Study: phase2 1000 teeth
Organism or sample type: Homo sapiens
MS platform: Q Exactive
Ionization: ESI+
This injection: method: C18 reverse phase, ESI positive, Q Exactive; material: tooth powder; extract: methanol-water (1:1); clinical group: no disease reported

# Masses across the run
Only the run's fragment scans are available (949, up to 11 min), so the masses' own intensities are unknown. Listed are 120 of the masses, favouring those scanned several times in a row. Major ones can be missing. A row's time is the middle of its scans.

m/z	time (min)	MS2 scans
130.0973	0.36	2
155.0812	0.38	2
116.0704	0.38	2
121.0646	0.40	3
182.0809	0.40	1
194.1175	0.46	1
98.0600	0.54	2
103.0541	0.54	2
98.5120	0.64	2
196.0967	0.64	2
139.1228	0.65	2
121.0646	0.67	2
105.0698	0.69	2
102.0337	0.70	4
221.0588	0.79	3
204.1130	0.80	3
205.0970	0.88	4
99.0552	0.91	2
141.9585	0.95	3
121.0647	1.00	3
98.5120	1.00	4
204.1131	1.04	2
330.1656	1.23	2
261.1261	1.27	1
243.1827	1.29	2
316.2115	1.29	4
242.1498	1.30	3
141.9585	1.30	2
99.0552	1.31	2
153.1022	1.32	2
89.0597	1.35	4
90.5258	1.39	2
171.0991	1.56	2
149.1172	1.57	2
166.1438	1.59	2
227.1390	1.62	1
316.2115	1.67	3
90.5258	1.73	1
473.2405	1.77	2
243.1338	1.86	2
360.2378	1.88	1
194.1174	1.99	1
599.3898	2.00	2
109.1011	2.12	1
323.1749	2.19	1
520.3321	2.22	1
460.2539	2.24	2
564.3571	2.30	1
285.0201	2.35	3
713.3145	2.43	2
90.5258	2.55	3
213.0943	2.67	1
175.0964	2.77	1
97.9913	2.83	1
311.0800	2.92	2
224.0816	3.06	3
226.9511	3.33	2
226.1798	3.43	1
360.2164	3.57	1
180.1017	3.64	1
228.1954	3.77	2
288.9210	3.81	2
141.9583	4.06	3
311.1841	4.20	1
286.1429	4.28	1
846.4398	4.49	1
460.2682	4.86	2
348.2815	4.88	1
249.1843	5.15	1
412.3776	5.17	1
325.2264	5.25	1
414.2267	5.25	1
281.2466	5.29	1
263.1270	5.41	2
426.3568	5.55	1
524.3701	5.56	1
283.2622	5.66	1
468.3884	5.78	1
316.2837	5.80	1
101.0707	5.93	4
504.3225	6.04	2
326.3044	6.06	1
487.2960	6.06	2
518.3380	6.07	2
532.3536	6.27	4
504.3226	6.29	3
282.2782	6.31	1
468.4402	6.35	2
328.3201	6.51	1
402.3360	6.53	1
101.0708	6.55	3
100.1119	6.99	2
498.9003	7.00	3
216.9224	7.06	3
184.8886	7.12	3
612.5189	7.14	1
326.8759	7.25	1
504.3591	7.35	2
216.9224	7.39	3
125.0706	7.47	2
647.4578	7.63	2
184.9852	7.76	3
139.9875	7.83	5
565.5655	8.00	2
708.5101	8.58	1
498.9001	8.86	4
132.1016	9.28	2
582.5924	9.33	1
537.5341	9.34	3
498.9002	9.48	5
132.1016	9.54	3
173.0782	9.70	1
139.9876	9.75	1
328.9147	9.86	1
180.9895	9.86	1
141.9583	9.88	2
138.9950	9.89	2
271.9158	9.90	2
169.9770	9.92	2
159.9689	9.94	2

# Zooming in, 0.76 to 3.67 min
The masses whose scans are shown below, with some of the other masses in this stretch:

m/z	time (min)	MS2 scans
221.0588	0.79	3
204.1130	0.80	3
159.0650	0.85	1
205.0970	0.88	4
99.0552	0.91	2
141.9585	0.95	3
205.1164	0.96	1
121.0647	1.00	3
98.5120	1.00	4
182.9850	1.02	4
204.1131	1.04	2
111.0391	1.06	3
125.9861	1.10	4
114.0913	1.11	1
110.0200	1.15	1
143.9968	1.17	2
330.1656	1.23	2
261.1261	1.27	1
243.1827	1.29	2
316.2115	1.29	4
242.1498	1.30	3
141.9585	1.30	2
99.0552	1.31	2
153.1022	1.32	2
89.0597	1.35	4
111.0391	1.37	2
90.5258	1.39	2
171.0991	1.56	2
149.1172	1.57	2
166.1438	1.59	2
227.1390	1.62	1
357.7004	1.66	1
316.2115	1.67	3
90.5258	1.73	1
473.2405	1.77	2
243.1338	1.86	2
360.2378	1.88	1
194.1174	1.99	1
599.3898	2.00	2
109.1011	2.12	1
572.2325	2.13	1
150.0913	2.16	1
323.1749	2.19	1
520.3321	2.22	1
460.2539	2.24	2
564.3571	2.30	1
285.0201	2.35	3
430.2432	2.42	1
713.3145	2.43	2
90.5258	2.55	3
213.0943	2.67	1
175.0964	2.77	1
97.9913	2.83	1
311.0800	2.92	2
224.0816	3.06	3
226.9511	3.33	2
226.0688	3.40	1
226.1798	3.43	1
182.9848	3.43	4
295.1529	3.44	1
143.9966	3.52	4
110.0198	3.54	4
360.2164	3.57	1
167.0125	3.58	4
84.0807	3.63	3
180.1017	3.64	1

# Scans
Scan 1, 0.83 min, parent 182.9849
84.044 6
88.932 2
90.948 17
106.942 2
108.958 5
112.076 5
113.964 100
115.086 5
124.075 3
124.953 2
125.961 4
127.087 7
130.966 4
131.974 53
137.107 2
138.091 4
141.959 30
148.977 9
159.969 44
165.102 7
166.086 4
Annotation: Reads as iron adduct ion (FeC5H7N2O2+). Estimated probability 0.91.

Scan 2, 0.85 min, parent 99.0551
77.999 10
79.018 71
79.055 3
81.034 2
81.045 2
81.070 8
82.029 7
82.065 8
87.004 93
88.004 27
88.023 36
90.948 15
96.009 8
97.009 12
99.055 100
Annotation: The ion is C4H7N2O+. This scan alone may not settle the call. Much of the strong signal is not assigned to this ion.

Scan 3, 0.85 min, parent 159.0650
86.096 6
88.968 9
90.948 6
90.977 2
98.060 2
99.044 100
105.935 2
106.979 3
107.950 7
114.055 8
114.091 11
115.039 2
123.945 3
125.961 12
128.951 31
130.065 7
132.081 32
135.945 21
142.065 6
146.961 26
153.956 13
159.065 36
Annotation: Ion formula probably C7H11O4+.

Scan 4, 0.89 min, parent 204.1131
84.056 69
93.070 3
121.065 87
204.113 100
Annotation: Ion C11H14N3O+, likely [M+H]+ of C11H13N3O; structure open. Estimated probability 0.78.
Fragment ions: 204.113 precursor; 121.065 C8H9O+; 84.056 C3H6N3+

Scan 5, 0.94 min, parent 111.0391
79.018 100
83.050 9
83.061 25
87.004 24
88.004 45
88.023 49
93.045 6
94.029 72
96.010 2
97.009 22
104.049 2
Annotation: Unassigned.

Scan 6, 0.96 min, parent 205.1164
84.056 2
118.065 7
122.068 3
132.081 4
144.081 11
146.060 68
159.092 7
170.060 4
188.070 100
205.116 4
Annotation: Ion formula probably C11H14N3O+. The selected precursor is its M+1 isotope peak.

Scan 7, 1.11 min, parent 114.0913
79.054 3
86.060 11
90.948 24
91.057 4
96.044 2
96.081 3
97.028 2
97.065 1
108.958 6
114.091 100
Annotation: The ion is C6H12NO+.

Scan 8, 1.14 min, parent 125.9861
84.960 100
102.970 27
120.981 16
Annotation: Reads as calcium adduct ion (CaC3H4NO2+). Estimated probability 0.65.

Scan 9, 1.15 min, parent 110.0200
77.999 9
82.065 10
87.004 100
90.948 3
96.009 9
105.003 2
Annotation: Reads as inorganic or metal-containing ion. This scan alone may not settle the call. Estimated probability 0.90.

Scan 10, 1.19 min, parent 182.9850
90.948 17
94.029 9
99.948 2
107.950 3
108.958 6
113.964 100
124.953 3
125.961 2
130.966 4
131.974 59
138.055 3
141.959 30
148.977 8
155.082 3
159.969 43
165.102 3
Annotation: Reads as iron adduct ion (FeC5H7N2O2+). Estimated probability 0.91.

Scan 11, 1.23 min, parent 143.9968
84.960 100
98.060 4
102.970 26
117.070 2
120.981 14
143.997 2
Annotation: Reads as calcium adduct ion (CaC3H6NO3+). Estimated probability 0.58.

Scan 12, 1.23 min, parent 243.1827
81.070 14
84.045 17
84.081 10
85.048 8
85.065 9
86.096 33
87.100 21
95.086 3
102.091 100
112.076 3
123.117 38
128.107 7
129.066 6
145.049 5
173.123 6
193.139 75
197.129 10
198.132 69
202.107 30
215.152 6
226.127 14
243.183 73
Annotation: Low-mass fragments fit 129.066 C5H9N2O2+, 123.117 C9H15+, 102.091 C5H12NO+, 86.096 C5H12N+, 84.081 C5H10N+, 84.045 C4H6NO+, 81.070 C6H9+.

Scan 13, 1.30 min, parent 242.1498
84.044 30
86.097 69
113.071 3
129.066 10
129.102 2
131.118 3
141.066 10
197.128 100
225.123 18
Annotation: [M+H]+ of C11H19N3O3; a weak lead is CC(C)CC1NC(=O)C(CCC(N)=O)NC1=O or something close to it. Estimated probability 0.63.
Fragment ions: 225.123 C11H17N2O3+; 197.128 C10H17N2O2+; 141.066 C6H9N2O2+; 129.066 C5H9N2O2+; 86.097 C5H12N+; 84.044 C4H6NO+

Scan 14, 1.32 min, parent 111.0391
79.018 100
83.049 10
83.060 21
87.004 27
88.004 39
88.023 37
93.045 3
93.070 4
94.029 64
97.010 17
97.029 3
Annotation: No confident match or formula.

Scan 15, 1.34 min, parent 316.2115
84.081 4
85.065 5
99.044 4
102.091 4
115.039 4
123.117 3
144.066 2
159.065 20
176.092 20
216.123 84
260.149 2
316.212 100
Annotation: Tentatively COC(=O)CCC(=O)OCCN1C(C)(C)CC(O)CC1(C)C (C16H29NO5, [M+H]+). Estimated probability 0.66.
Structure candidates for C16H29NO5 [M+H]+, most likely first: COC(=O)CCC(=O)OCCN1C(C)(C)CC(O)CC1(C)C (66%); C=C(CC(=O)OC)OOCCN1C(C)(C)CC(O)CC1(C)C (6%); COC(=O)CCC(=O)OCCN1C(C)(C)CCC(O)C1(C)C (3%); other (25%)
Fragment ions: 316.212 precursor; 216.123 C10H18NO4+; 176.092 C7H14NO4+; 159.065 C7H11O4+; 115.039 C5H7O3+; 102.091 C5H12NO+; 99.044 C5H7O2+; 85.065 C5H9O+; 84.081 C5H10N+

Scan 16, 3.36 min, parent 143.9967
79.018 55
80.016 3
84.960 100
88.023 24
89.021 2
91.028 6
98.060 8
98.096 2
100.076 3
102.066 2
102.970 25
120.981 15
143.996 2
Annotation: Reads as calcium adduct ion (CaC3H6NO3+). Estimated probability 0.58.

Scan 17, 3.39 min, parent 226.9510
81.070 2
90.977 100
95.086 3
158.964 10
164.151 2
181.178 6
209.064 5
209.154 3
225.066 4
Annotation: Reads as salt cluster ion. Estimated probability 0.97.

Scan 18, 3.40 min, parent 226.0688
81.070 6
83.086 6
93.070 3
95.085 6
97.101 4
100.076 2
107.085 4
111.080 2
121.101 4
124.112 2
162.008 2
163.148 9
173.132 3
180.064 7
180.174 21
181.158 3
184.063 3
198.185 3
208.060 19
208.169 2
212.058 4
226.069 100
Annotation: Ion formula probably C13H9N2O2+. The selected precursor is its M+1 isotope peak.

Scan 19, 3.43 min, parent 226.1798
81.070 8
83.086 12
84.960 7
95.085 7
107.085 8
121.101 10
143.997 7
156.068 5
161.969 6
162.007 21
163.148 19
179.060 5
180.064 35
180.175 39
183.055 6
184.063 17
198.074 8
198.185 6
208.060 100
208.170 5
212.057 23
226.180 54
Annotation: The ion is C13H24NO2+. This scan alone may not settle the call.

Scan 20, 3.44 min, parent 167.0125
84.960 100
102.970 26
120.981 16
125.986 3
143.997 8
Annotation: Reads as inorganic or metal-containing ion. Estimated probability 0.80.

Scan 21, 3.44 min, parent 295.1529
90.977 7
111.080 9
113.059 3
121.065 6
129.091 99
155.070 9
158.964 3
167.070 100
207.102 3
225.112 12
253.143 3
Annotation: Ion C16H23O5+, likely [M+H]+ of C16H22O5; structure open. This scan alone may not settle the call. Estimated probability 0.77.
Fragment ions: 225.112 C12H17O4+; 167.070 C9H11O3+; 155.070 C8H11O3+; 129.091 C7H13O2+; 121.065 C8H9O+; 111.080 C7H11O+

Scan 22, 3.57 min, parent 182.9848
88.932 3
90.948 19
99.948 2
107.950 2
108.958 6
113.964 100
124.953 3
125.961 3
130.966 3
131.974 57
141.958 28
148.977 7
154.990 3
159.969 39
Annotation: Reads as inorganic or metal-containing ion. Estimated probability 0.80.

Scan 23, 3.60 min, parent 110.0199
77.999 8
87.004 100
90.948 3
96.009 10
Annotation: Reads as inorganic or metal-containing ion. Estimated probability 0.92.

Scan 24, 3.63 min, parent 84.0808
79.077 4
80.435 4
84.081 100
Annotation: Ion formula probably C5H10N+. This scan alone may not settle the call.

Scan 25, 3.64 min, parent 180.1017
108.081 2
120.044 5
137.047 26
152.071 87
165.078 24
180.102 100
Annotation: Tentatively ethyl 4-(methylamino)benzoate, CCOC(=O)c1ccc(NC)cc1 (C10H13NO2, [M+H]+). Estimated probability 0.54.
Structure candidates for C10H13NO2 [M+H]+, most likely first: ethyl 4-(methylamino)benzoate, CCOC(=O)c1ccc(NC)cc1 (54%); other (46%)
Fragment ions: 180.102 precursor; 165.078 C9H11NO2+•; 152.071 C8H10NO2+; 137.047 C7H7NO2+•; 120.044 C7H6NO+

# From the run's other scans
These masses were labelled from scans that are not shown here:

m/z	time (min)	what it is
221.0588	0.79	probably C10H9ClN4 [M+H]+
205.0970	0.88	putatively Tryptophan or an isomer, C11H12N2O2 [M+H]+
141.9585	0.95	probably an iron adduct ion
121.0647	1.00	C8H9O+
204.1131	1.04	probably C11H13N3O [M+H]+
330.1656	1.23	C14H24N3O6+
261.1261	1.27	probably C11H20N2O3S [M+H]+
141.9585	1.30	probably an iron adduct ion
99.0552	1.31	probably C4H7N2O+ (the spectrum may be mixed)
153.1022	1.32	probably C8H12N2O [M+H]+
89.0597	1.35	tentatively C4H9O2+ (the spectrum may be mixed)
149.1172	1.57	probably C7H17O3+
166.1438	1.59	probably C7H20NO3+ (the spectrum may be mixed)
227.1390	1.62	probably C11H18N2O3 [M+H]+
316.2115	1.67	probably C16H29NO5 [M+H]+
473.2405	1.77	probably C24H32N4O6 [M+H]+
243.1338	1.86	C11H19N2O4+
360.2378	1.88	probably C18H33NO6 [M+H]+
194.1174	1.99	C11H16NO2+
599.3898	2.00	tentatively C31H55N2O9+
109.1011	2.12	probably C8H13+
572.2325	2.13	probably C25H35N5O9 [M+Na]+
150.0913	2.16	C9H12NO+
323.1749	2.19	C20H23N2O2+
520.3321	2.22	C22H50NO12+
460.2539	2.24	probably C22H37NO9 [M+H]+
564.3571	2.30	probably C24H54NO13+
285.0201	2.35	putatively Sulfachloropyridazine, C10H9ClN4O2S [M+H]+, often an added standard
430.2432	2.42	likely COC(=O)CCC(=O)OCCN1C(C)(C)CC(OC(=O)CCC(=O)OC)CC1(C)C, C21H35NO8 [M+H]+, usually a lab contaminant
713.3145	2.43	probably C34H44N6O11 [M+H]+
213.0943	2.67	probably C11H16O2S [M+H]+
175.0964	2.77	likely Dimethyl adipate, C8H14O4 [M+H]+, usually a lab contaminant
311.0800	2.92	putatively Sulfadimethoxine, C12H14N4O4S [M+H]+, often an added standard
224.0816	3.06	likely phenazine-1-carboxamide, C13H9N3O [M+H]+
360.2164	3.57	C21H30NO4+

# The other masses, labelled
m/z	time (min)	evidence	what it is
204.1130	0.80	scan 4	probably C11H13N3O [M+H]+
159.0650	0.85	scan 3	tentatively C7H11O4+
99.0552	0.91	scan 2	probably C4H7N2O+ (the spectrum may be mixed)
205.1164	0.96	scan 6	perhaps an isotope peak of C11H14N3O+
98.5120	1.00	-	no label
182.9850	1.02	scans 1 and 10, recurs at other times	probably an iron adduct ion (perhaps background, or a peak's tail)
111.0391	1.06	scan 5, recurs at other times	no label (perhaps background, or a peak's tail)
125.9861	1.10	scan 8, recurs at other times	probably a calcium adduct ion (perhaps background, or a peak's tail)
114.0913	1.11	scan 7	probably C6H12NO+
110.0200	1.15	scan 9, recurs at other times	probably an inorganic or metal-containing ion (perhaps background, or a peak's tail)
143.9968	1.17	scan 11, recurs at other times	probably a calcium adduct ion (perhaps background, or a peak's tail)
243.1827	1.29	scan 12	no label
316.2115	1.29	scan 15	tentatively COC(=O)CCC(=O)OCCN1C(C)(C)CC(O)CC1(C)C, C16H29NO5 [M+H]+, usually a lab contaminant
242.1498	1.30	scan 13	tentatively CC(C)CC1NC(=O)C(CCC(N)=O)NC1=O or an isomer, C11H19N3O3 [M+H]+
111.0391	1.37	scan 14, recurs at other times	no label (perhaps background, or a peak's tail)
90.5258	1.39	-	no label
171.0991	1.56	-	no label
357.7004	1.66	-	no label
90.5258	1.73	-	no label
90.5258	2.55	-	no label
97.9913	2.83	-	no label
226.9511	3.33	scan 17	probably a salt cluster ion
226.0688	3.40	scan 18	perhaps an isotope peak of C13H9N2O2+
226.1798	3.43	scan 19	probably C13H24NO2+
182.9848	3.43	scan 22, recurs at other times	probably an inorganic or metal-containing ion (perhaps background, or a peak's tail)
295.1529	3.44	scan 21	probably C16H22O5 [M+H]+
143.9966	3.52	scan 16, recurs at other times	probably a calcium adduct ion (perhaps background, or a peak's tail)
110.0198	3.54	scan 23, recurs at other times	probably an inorganic or metal-containing ion (perhaps background, or a peak's tail)
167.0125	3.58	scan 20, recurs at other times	probably an inorganic or metal-containing ion (perhaps background, or a peak's tail)
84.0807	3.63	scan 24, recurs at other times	tentatively C5H10N+ (perhaps background, or a peak's tail)
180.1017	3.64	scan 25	tentatively ethyl 4-(methylamino)benzoate, C10H13NO2 [M+H]+